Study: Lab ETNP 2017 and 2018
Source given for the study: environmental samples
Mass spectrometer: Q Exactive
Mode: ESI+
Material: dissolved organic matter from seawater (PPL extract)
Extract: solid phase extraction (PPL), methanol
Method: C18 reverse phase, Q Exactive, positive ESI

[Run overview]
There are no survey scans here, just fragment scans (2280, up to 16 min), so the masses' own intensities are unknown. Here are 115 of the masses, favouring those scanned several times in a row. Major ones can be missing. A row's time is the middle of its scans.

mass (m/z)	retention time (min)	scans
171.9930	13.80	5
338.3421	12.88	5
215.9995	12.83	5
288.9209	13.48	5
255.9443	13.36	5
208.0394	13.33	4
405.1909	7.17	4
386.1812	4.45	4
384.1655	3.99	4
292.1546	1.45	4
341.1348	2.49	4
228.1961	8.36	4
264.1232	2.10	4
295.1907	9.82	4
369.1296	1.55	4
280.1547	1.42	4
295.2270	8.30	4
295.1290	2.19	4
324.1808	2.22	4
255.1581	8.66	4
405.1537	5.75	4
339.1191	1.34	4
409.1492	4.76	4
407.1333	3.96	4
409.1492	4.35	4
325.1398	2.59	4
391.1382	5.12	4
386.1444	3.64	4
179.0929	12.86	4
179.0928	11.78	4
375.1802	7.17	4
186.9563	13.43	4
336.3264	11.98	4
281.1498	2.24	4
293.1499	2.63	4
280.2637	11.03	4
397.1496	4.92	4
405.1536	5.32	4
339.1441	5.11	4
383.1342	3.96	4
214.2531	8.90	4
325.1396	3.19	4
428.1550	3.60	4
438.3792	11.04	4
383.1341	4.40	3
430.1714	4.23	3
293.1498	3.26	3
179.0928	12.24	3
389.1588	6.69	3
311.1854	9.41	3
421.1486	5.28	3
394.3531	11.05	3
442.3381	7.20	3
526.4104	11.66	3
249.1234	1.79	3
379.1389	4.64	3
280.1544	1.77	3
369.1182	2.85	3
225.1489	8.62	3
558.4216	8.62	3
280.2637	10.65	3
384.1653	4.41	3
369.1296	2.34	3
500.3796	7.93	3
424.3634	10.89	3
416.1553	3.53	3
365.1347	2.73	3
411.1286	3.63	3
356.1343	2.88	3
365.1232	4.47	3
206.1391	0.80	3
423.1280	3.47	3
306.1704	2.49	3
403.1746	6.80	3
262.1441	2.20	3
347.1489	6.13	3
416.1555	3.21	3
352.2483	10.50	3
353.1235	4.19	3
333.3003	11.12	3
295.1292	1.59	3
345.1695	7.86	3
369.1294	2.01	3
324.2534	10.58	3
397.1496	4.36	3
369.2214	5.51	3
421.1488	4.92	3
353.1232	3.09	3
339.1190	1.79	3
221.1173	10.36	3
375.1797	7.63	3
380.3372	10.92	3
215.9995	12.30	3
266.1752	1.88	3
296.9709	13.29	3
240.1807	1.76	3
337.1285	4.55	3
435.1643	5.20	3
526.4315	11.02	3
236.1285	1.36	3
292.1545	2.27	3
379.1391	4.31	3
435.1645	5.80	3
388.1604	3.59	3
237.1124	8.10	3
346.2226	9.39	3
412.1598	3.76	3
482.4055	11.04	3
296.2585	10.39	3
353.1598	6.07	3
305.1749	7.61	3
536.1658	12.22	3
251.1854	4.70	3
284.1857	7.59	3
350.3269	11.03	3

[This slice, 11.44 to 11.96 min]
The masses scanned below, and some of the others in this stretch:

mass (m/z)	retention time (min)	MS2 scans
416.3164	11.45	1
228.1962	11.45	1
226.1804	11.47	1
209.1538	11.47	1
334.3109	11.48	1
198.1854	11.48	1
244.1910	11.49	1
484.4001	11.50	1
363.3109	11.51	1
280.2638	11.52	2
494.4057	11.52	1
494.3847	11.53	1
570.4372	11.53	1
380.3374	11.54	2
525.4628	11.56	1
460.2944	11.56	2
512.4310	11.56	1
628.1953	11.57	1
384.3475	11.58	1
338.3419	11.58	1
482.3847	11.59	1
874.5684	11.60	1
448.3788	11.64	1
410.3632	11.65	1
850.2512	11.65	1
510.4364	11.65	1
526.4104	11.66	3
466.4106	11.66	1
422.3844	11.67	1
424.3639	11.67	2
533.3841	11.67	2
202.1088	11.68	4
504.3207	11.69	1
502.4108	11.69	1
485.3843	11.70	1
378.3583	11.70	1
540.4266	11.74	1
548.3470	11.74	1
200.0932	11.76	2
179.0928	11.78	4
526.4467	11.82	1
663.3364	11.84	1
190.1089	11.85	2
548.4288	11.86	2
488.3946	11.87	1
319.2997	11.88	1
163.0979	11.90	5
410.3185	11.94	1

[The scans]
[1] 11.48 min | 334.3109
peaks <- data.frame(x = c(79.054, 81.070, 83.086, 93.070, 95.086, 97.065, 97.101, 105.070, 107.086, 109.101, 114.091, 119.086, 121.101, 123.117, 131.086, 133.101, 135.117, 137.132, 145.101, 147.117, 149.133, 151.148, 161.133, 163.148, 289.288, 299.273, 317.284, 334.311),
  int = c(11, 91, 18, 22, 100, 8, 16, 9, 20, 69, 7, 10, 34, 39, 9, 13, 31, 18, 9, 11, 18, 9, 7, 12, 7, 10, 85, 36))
Ion formula C22H40NO+; adduct and structure open. (p = 1.00).
Peak formulas, by exact mass:
- 334.311 = C22H40NO+ (precursor)
- 317.284 = C22H37O+
- 299.273 = C22H35+
- 163.148 = C12H19+
- 161.133 = C12H17+
- 151.148 = C11H19+
- 149.133 = C11H17+
- 147.117 = C11H15+
- 145.101 = C11H13+
- 137.132 = C10H17+
- 135.117 = C10H15+
- 133.101 = C10H13+
- 131.086 = C10H11+
- 123.117 = C9H15+
- 121.101 = C9H13+
- 119.086 = C9H11+
- 114.091 = C6H12NO+
- 109.101 = C8H13+
- 107.086 = C8H11+
- 105.070 = C8H9+
- 97.101 = C7H13+
- 97.065 = C6H9O+
- 95.086 = C7H11+
- 93.070 = C7H9+
- 83.086 = C6H11+
- 81.070 = C6H9+
- 79.054 = C6H7+

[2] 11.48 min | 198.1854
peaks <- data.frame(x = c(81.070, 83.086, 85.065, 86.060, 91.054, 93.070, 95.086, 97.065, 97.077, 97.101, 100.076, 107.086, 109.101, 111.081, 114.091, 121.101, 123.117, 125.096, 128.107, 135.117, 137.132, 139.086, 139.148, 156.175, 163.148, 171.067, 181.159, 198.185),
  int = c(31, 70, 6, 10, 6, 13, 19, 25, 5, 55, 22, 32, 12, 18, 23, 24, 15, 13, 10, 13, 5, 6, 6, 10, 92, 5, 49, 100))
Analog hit: 3-hydroxylauric acid | CCCCCCCCCC(O)CC(=O)O | [M+H-H2O]+ | delta -0.9840 | +HN -O. That gives C12H24NO+. Reads as O replaced by NH (such as acid to amide).
Peak formulas, by exact mass:
- 198.185 = C12H24NO+ (precursor)
- 181.159 = C12H21O+
- 163.148 = C12H19+
- 139.148 = C10H19+
- 137.132 = C10H17+
- 135.117 = C10H15+
- 128.107 = C7H14NO+
- 125.096 = C8H13O+
- 123.117 = C9H15+
- 121.101 = C9H13+
- 114.091 = C6H12NO+
- 111.081 = C7H11O+
- 109.101 = C8H13+
- 107.086 = C8H11+
- 100.076 = C5H10NO+
- 97.101 = C7H13+
- 97.065 = C6H9O+
- 95.086 = C7H11+
- 93.070 = C7H9+
- 86.060 = C4H8NO+
- 85.065 = C5H9O+
- 83.086 = C6H11+
- 81.070 = C6H9+

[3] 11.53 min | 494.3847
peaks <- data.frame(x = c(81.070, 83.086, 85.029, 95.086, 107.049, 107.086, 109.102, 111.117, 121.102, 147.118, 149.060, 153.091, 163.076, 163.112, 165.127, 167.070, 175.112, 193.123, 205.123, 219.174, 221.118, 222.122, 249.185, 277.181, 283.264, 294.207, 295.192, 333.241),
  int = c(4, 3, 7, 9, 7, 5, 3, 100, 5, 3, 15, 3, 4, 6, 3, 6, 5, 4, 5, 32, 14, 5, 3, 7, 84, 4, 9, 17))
Tentative composition C29H52NO5+. (p = 0.64).
Peak formulas, by exact mass:
- 283.264 = C18H35O2+
- 277.181 = C17H25O3+
- 221.118 = C13H17O3+
- 219.174 = C15H23O+
- 205.123 = C13H17O2+
- 193.123 = C12H17O2+
- 175.112 = C12H15O+
- 167.070 = C9H11O3+
- 163.112 = C11H15O+
- 149.060 = C9H9O2+
- 121.102 = C9H13+
- 111.117 = C8H15+
- 107.086 = C8H11+
- 107.049 = C7H7O+
- 95.086 = C7H11+
- 85.029 = C4H5O2+

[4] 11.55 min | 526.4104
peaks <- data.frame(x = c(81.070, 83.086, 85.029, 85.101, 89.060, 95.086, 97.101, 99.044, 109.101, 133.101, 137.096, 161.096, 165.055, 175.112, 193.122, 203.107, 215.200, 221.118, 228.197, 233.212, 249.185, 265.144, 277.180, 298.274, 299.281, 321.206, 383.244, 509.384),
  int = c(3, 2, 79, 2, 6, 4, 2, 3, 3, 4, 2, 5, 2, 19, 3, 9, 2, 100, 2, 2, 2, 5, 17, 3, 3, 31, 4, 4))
Ion C30H56NO6+, likely [M+NH4]+ of C30H52O6; structure open. (p = 0.78).
Peak formulas, by exact mass:
- 383.244 = C21H35O6+
- 277.180 = C17H25O3+
- 265.144 = C15H21O4+
- 221.118 = C13H17O3+
- 203.107 = C13H15O2+
- 175.112 = C12H15O+
- 161.096 = C11H13O+
- 133.101 = C10H13+
- 85.029 = C4H5O2+

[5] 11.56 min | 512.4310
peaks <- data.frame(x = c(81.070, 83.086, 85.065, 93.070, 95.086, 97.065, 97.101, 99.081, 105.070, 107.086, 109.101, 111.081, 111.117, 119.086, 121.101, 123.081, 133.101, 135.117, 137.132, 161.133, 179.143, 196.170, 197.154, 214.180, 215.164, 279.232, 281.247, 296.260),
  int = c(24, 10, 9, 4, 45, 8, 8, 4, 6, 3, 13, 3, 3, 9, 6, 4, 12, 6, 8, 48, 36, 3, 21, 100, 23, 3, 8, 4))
Ion formula C30H58NO5+; adduct and structure open. (p = 0.96).
Peak formulas, by exact mass:
- 281.247 = C18H33O2+
- 215.164 = C12H23O3+
- 214.180 = C12H24NO2+
- 197.154 = C12H21O2+
- 179.143 = C12H19O+
- 161.133 = C12H17+
- 137.132 = C10H17+
- 135.117 = C10H15+
- 133.101 = C10H13+
- 121.101 = C9H13+
- 119.086 = C9H11+
- 109.101 = C8H13+
- 105.070 = C8H9+
- 97.101 = C7H13+
- 97.065 = C6H9O+
- 95.086 = C7H11+
- 93.070 = C7H9+
- 85.065 = C5H9O+
- 83.086 = C6H11+
- 81.070 = C6H9+

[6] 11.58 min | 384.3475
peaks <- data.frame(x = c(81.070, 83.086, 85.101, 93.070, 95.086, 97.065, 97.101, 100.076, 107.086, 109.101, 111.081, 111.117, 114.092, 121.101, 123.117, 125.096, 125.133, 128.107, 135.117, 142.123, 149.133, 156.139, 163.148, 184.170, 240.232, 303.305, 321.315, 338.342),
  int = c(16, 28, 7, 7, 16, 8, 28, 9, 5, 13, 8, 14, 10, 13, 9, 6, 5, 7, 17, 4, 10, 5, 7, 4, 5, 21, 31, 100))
Ion C23H46NO3+, likely [M+H]+ of C23H45NO3; structure open. (p = 0.98).
Peak formulas, by exact mass:
- 338.342 = C22H44NO+
- 321.315 = C22H41O+
- 303.305 = C22H39+
- 240.232 = C15H30NO+
- 184.170 = C11H22NO+
- 163.148 = C12H19+
- 156.139 = C9H18NO+
- 149.133 = C11H17+
- 142.123 = C8H16NO+
- 135.117 = C10H15+
- 128.107 = C7H14NO+
- 125.133 = C9H17+
- 125.096 = C8H13O+
- 123.117 = C9H15+
- 121.101 = C9H13+
- 114.092 = C6H12NO+
- 111.117 = C8H15+
- 111.081 = C7H11O+
- 109.101 = C8H13+
- 107.086 = C8H11+
- 100.076 = C5H10NO+
- 97.101 = C7H13+
- 97.065 = C6H9O+
- 95.086 = C7H11+
- 93.070 = C7H9+
- 85.101 = C6H13+
- 83.086 = C6H11+
- 81.070 = C6H9+
Candidates for C23H45NO3 [M+H]+, with the chance of each:
- 23-amino-23-oxotricosanoic acid, NC(=O)CCCCCCCCCCCCCCCCCCCCCC(=O)O, p=0.14
- not listed, p=0.86

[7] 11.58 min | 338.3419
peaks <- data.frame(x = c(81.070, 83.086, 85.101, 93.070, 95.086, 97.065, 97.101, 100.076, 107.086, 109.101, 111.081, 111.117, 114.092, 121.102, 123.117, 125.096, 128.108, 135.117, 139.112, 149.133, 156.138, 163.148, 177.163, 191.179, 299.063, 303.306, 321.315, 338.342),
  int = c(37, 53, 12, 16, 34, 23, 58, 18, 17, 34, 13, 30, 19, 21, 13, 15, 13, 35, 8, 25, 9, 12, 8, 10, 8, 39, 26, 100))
Ion formula C22H44NO+; adduct and structure open. (p = 1.00).
Peak formulas, by exact mass:
- 338.342 = C22H44NO+ (precursor)
- 321.315 = C22H41O+
- 303.306 = C22H39+
- 177.163 = C13H21+
- 163.148 = C12H19+
- 156.138 = C9H18NO+
- 149.133 = C11H17+
- 139.112 = C9H15O+
- 135.117 = C10H15+
- 128.108 = C7H14NO+
- 125.096 = C8H13O+
- 123.117 = C9H15+
- 121.102 = C9H13+
- 114.092 = C6H12NO+
- 111.117 = C8H15+
- 111.081 = C7H11O+
- 109.101 = C8H13+
- 107.086 = C8H11+
- 100.076 = C5H10NO+
- 97.101 = C7H13+
- 97.065 = C6H9O+
- 95.086 = C7H11+
- 93.070 = C7H9+
- 85.101 = C6H13+
- 83.086 = C6H11+
- 81.070 = C6H9+

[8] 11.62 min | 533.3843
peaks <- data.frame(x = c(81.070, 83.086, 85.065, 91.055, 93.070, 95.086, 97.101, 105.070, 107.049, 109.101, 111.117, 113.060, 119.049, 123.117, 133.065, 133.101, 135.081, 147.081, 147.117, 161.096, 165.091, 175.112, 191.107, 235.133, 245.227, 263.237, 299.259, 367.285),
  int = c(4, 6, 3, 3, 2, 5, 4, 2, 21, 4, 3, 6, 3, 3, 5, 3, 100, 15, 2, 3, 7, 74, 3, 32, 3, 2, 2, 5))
Tentative composition C32H53O6+. (p = 0.79).
Peak formulas, by exact mass:
- 367.285 = C22H39O4+
- 235.133 = C14H19O3+
- 175.112 = C12H15O+
- 165.091 = C10H13O2+
- 147.081 = C10H11O+
- 135.081 = C9H11O+
- 133.065 = C9H9O+
- 113.060 = C6H9O2+
- 107.049 = C7H7O+
- 97.101 = C7H13+
- 95.086 = C7H11+
- 83.086 = C6H11+
- 81.070 = C6H9+

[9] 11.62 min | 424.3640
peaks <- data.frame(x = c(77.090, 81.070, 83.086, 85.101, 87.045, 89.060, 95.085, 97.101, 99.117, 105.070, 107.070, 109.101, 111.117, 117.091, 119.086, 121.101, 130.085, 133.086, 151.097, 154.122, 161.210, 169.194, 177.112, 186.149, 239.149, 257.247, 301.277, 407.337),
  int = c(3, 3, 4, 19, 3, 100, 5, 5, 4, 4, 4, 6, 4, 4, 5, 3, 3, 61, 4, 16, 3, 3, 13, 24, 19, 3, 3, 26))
Ion formula C22H50NO6+; adduct and structure open. (p = 1.00).
Peak formulas, by exact mass:
- 407.337 = C22H47O6+
- 239.149 = C10H23O6+
- 186.149 = C10H20NO2+
- 154.122 = C9H16NO+
- 151.097 = C6H15O4+
- 119.086 = C9H11+
- 109.101 = C8H13+
- 97.101 = C7H13+
- 95.085 = C7H11+
- 85.101 = C6H13+

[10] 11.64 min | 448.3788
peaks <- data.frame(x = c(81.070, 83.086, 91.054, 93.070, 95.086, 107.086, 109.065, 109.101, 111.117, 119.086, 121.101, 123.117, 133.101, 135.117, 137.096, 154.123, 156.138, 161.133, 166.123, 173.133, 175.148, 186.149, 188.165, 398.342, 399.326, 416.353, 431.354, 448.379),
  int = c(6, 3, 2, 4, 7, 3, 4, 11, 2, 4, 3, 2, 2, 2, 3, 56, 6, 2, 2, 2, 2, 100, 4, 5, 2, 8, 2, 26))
Tentative composition C28H50NO3+. (p = 0.87).
Peak formulas, by exact mass:
- 448.379 = C28H50NO3+ (precursor)
- 416.353 = C27H46NO2+
- 398.342 = C27H44NO+
- 186.149 = C10H20NO2+
- 156.138 = C9H18NO+
- 154.123 = C9H16NO+
- 119.086 = C9H11+
- 109.101 = C8H13+
- 95.086 = C7H11+
- 81.070 = C6H9+

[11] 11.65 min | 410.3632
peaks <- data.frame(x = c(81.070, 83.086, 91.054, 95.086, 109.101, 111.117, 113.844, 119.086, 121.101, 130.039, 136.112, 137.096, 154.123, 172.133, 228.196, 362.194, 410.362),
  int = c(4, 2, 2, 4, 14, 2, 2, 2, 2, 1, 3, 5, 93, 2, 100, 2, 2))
Ion C25H48NO3+, likely [M+H]+ of C25H47NO3; structure open. (p = 0.86).
Peak formulas, by exact mass:
- 410.362 = C25H48NO3+ (precursor)
- 228.196 = C13H26NO2+
- 154.123 = C9H16NO+
- 137.096 = C9H13O+
- 109.101 = C8H13+
- 95.086 = C7H11+
- 81.070 = C6H9+

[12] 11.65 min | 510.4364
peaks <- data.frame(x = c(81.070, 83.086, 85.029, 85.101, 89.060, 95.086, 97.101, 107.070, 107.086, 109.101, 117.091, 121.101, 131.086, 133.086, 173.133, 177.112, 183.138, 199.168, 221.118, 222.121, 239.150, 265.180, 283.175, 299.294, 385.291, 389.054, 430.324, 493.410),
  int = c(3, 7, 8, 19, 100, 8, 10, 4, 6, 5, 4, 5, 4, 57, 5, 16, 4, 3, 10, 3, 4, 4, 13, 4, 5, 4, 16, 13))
Ion C27H60NO7+, likely [M+NH4]+ of C27H56O7; structure open. (p = 0.94).
Peak formulas, by exact mass:
- 493.410 = C27H57O7+
- 283.175 = C12H27O7+
- 265.180 = C16H25O3+
- 173.133 = C13H17+
- 121.101 = C9H13+
- 117.091 = C6H13O2+
- 109.101 = C8H13+
- 107.086 = C8H11+
- 107.070 = C4H11O3+
- 97.101 = C7H13+
- 95.086 = C7H11+
- 85.101 = C6H13+
- 85.029 = C4H5O2+
- 83.086 = C6H11+
Candidates for C27H56O7 [M+NH4]+, with the chance of each:
- CCCCCCCCCCCCCCCOCCOCCOCCOCCOCCOCCO, p=0.50
- not listed, p=0.50

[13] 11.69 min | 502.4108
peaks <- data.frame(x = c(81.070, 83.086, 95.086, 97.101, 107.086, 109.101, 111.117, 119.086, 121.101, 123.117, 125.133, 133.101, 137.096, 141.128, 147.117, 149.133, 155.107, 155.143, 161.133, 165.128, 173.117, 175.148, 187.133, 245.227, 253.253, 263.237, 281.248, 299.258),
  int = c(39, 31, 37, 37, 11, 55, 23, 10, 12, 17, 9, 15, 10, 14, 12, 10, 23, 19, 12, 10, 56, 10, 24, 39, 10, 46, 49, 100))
Ion formula C28H56NO6+; adduct and structure open. (p = 0.95).
Peak formulas, by exact mass:
- 299.258 = C18H35O3+
- 281.248 = C18H33O2+
- 263.237 = C18H31O+
- 253.253 = C17H33O+
- 245.227 = C18H29+
- 187.133 = C10H19O3+
- 175.148 = C13H19+
- 173.117 = C9H17O3+
- 165.128 = C11H17O+
- 161.133 = C12H17+
- 155.143 = C10H19O+
- 155.107 = C9H15O2+
- 149.133 = C11H17+
- 147.117 = C11H15+
- 141.128 = C9H17O+
- 137.096 = C9H13O+
- 133.101 = C10H13+
- 125.133 = C9H17+
- 123.117 = C9H15+
- 121.101 = C9H13+
- 119.086 = C9H11+
- 111.117 = C8H15+
- 109.101 = C8H13+
- 107.086 = C8H11+
- 97.101 = C7H13+
- 95.086 = C7H11+
- 83.086 = C6H11+
- 81.070 = C6H9+

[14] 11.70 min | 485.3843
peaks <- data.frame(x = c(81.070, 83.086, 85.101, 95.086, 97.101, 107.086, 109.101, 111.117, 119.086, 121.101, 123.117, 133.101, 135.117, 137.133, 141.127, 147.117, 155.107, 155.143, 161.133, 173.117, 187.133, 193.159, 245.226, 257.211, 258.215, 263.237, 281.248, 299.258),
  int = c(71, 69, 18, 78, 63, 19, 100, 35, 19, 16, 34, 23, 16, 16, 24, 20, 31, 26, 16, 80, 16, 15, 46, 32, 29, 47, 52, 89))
Ion formula C28H53O6+; adduct and structure open. Another ion of the same compound would help confirm this. (p = 0.93).
Peak formulas, by exact mass:
- 299.258 = C18H35O3+
- 281.248 = C18H33O2+
- 263.237 = C18H31O+
- 257.211 = C15H29O3+
- 245.226 = C18H29+
- 193.159 = C13H21O+
- 187.133 = C10H19O3+
- 173.117 = C9H17O3+
- 161.133 = C12H17+
- 155.143 = C10H19O+
- 155.107 = C9H15O2+
- 147.117 = C11H15+
- 141.127 = C9H17O+
- 137.133 = C10H17+
- 135.117 = C10H15+
- 133.101 = C10H13+
- 123.117 = C9H15+
- 121.101 = C9H13+
- 119.086 = C9H11+
- 111.117 = C8H15+
- 109.101 = C8H13+
- 107.086 = C8H11+
- 97.101 = C7H13+
- 95.086 = C7H11+
- 85.101 = C6H13+
- 83.086 = C6H11+
- 81.070 = C6H9+

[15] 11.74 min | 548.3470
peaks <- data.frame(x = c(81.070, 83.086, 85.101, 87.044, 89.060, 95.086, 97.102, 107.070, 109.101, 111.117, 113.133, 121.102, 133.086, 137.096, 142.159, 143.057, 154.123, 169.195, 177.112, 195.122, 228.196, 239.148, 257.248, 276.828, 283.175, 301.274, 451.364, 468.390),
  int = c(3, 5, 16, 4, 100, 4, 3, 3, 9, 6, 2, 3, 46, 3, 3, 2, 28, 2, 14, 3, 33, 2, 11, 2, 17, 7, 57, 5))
Ion formula C24H54NO10S+; adduct and structure open. (p = 0.99).
Peak formulas, by exact mass:
- 451.364 = C24H51O7+
- 301.274 = C18H37O3+
- 283.175 = C12H27O7+
- 257.248 = C16H33O2+
- 228.196 = C13H26NO2+
- 177.112 = C8H17O4+
- 154.123 = C9H16NO+
- 133.086 = C6H13O3+
- 111.117 = C8H15+
- 109.101 = C8H13+
- 89.060 = C4H9O2+
- 85.101 = C6H13+
- 83.086 = C6H11+

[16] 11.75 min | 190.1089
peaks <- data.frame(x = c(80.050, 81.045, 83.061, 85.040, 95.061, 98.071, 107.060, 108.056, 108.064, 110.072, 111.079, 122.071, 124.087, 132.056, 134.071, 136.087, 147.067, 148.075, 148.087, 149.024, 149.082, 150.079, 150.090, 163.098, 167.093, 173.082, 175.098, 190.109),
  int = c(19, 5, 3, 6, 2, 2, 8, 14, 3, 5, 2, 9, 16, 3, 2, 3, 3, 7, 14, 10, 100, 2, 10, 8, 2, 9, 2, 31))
Ion formula C9H12N5+; adduct and structure open. (p = 0.99).
Peak formulas, by exact mass:
- 190.109 = C9H12N5+ (precursor)
- 173.082 = C9H9N4+
- 163.098 = C8H11N4+
- 149.082 = C7H9N4+
- 148.087 = C8H10N3+
- 124.087 = C6H10N3+
- 122.071 = C6H8N3+
- 110.072 = C5H8N3+
- 108.056 = C5H6N3+
- 107.060 = C6H7N2+
- 81.045 = C4H5N2+
- 80.050 = C5H6N+

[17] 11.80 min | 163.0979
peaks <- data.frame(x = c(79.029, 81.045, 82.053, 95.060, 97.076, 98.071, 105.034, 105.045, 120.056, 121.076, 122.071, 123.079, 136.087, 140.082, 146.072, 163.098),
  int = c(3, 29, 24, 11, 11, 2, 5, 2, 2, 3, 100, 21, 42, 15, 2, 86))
Ion formula C8H11N4+; adduct and structure open. (p = 1.00).
Peak formulas, by exact mass:
- 163.098 = C8H11N4+ (precursor)
- 136.087 = C7H10N3+
- 123.079 = C6H9N3+•
- 122.071 = C6H8N3+
- 97.076 = C5H9N2+
- 95.060 = C5H7N2+
- 81.045 = C4H5N2+

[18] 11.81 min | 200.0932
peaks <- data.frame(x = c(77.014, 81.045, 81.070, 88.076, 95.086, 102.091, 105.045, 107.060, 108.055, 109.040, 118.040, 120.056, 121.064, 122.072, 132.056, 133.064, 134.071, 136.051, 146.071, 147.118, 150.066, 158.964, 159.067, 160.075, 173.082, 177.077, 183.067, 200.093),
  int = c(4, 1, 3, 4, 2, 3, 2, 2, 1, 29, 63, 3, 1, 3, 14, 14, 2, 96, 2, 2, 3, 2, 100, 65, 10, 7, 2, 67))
Ion formula C10H10N5+; adduct and structure open. (p = 0.93).
Peak formulas, by exact mass:
- 200.093 = C10H10N5+ (precursor)
- 173.082 = C9H9N4+
- 160.075 = C8H8N4+•
- 159.067 = C8H7N4+
- 133.064 = C7H7N3+•
- 132.056 = C7H6N3+
- 118.040 = C6H4N3+

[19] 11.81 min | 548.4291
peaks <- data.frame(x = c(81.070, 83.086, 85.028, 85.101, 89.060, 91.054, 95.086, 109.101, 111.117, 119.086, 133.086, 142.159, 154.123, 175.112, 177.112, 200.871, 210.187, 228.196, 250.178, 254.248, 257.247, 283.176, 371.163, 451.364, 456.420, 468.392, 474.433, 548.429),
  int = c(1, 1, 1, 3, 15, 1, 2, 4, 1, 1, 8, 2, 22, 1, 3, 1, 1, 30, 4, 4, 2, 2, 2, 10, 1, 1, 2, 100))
Ion C31H59NNaO5+, likely [M+Na]+ of C31H59NO5; structure open. Another ion of the same compound would help confirm this. (p = 0.90).
Peak formulas, by exact mass:
- 548.429 = C31H59NNaO5+ (precursor)
- 257.247 = C16H33O2+
- 254.248 = C16H32NO+
- 250.178 = C13H25NNaO2+
- 228.196 = C13H26NO2+
- 154.123 = C9H16NO+
- 142.159 = C9H20N+
- 111.117 = C8H15+
- 109.101 = C8H13+
- 95.086 = C7H11+
- 91.054 = C7H7+
- 85.101 = C6H13+
- 81.070 = C6H9+

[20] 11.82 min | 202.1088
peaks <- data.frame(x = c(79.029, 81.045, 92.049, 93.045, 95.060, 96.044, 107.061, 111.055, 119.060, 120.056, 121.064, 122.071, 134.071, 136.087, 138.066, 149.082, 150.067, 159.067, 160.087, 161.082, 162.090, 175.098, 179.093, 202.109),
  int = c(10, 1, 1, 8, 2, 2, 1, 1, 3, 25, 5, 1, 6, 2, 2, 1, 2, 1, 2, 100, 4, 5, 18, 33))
Ion formula C10H12N5+; adduct and structure open. (p = 0.99).
Peak formulas, by exact mass:
- 202.109 = C10H12N5+ (precursor)
- 175.098 = C9H11N4+
- 161.082 = C8H9N4+
- 134.071 = C7H8N3+
- 120.056 = C6H6N3+
- 93.045 = C5H5N2+
- 79.029 = C4H3N2+

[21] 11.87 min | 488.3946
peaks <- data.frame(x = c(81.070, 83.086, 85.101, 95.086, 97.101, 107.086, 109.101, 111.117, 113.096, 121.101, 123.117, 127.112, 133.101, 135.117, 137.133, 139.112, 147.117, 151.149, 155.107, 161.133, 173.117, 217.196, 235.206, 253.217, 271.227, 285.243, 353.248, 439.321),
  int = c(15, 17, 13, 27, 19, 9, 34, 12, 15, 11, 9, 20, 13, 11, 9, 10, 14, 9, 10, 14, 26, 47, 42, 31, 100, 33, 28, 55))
Ion C27H54NO6+, likely [M+NH4]+ of C27H50O6; structure open. (p = 0.94).
Peak formulas, by exact mass:
- 285.243 = C17H33O3+
- 271.227 = C16H31O3+
- 253.217 = C16H29O2+
- 235.206 = C16H27O+
- 217.196 = C16H25+
- 173.117 = C9H17O3+
- 161.133 = C12H17+
- 155.107 = C9H15O2+
- 151.149 = C11H19+
- 147.117 = C11H15+
- 139.112 = C9H15O+
- 137.133 = C10H17+
- 135.117 = C10H15+
- 133.101 = C10H13+
- 127.112 = C8H15O+
- 123.117 = C9H15+
- 121.101 = C9H13+
- 113.096 = C7H13O+
- 111.117 = C8H15+
- 109.101 = C8H13+
- 107.086 = C8H11+
- 97.101 = C7H13+
- 95.086 = C7H11+
- 85.101 = C6H13+
- 83.086 = C6H11+
- 81.070 = C6H9+

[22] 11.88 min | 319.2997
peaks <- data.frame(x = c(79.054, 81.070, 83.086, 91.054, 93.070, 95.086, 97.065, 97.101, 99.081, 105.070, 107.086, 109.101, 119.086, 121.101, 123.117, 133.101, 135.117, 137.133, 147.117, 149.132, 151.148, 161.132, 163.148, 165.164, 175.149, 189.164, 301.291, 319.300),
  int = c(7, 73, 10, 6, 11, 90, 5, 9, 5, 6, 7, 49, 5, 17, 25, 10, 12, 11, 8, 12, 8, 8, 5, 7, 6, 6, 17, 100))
Ion formula C22H39O+; adduct and structure open. (p = 1.00).
Peak formulas, by exact mass:
- 319.300 = C22H39O+ (precursor)
- 189.164 = C14H21+
- 175.149 = C13H19+
- 165.164 = C12H21+
- 163.148 = C12H19+
- 161.132 = C12H17+
- 151.148 = C11H19+
- 149.132 = C11H17+
- 147.117 = C11H15+
- 137.133 = C10H17+
- 135.117 = C10H15+
- 133.101 = C10H13+
- 123.117 = C9H15+
- 121.101 = C9H13+
- 119.086 = C9H11+
- 109.101 = C8H13+
- 107.086 = C8H11+
- 105.070 = C8H9+
- 99.081 = C6H11O+
- 97.101 = C7H13+
- 97.065 = C6H9O+
- 95.086 = C7H11+
- 93.070 = C7H9+
- 91.054 = C7H7+
- 83.086 = C6H11+
- 81.070 = C6H9+
- 79.054 = C6H7+

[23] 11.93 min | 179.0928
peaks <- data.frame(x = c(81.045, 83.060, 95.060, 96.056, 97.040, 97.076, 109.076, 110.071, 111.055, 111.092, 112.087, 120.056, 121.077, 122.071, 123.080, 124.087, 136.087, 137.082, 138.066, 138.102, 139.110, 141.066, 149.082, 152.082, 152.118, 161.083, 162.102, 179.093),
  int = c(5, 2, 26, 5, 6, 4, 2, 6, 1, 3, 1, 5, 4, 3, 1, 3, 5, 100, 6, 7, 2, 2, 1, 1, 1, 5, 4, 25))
Ion formula C8H11N4O+; adduct and structure open. (p = 0.96).
Peak formulas, by exact mass:
- 179.093 = C8H11N4O+ (precursor)
- 161.083 = C8H9N4+
- 138.066 = C6H8N3O+
- 137.082 = C6H9N4+
- 136.087 = C7H10N3+
- 120.056 = C6H6N3+
- 110.071 = C5H8N3+
- 97.076 = C5H9N2+
- 97.040 = C4H5N2O+
- 96.056 = C4H6N3+
- 95.060 = C5H7N2+
- 81.045 = C4H5N2+

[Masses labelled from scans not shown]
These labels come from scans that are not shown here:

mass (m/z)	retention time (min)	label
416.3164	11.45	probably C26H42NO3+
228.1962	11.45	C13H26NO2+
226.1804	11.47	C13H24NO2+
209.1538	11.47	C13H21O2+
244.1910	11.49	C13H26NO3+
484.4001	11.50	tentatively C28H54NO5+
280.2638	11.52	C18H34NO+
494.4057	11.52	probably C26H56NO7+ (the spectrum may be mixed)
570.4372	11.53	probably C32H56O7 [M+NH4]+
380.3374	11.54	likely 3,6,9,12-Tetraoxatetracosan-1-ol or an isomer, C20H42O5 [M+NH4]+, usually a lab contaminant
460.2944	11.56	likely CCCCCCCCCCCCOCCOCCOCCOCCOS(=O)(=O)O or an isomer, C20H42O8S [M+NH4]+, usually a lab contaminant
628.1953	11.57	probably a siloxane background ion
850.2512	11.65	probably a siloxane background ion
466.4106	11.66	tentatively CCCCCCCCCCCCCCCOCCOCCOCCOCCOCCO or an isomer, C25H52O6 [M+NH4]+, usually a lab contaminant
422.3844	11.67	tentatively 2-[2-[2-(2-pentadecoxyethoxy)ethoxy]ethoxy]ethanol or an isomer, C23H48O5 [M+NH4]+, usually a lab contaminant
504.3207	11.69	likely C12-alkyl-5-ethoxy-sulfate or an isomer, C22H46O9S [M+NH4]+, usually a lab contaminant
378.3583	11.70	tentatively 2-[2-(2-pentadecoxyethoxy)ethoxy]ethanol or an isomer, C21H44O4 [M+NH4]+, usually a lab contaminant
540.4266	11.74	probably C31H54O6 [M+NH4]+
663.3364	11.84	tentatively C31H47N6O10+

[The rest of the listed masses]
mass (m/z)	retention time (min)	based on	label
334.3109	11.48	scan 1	C22H40NO+
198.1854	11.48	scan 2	C12H24NO+
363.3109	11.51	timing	probably [M+H]+ of the molecule that gives 380.3374 (likely 3,6,9,12-Tetraoxatetracosan-1-ol or an isomer), usually a lab contaminant
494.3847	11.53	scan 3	tentatively C29H52NO5+
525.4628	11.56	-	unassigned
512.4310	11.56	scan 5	C30H58NO5+
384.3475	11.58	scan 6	probably C23H45NO3 [M+H]+
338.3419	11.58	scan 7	C22H44NO+
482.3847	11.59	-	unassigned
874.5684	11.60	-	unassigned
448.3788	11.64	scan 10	tentatively C28H50NO3+
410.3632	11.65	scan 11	probably C25H47NO3 [M+H]+
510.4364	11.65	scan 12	probably C27H56O7 [M+NH4]+
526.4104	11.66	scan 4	probably C30H52O6 [M+NH4]+
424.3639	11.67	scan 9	C22H50NO6+, in a PEG-type series, so probably a contaminant
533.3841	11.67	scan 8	tentatively C32H53O6+
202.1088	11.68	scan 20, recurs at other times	C10H12N5+ (perhaps background, or a peak's tail)
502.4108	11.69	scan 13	C28H56NO6+
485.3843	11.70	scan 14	probably C28H53O6+
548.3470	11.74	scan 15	C24H54NO10S+
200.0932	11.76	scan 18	C10H10N5+
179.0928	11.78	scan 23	C8H11N4O+
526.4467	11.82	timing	probably [M+H]+ of the molecule that gives 548.4288 (C31H59NO5)
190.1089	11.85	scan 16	C9H12N5+
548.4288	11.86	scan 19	probably C31H59NO5 [M+Na]+
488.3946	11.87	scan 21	probably C27H50O6 [M+NH4]+
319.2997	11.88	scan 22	C22H39O+
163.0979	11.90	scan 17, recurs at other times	C8H11N4+ (perhaps background, or a peak's tail)
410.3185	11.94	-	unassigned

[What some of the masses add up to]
- At 11.54 min, 2 masses probably come from one molecule, likely 3,6,9,12-Tetraoxatetracosan-1-ol or an isomer (C20H42O5), usually a lab contaminant: 380.3374 [M+NH4]+ and 363.3109 [M+H]+.
- At 11.86 min, 2 masses probably come from one molecule, C31H59NO5: 548.4288 [M+Na]+ and 526.4467 [M+H]+.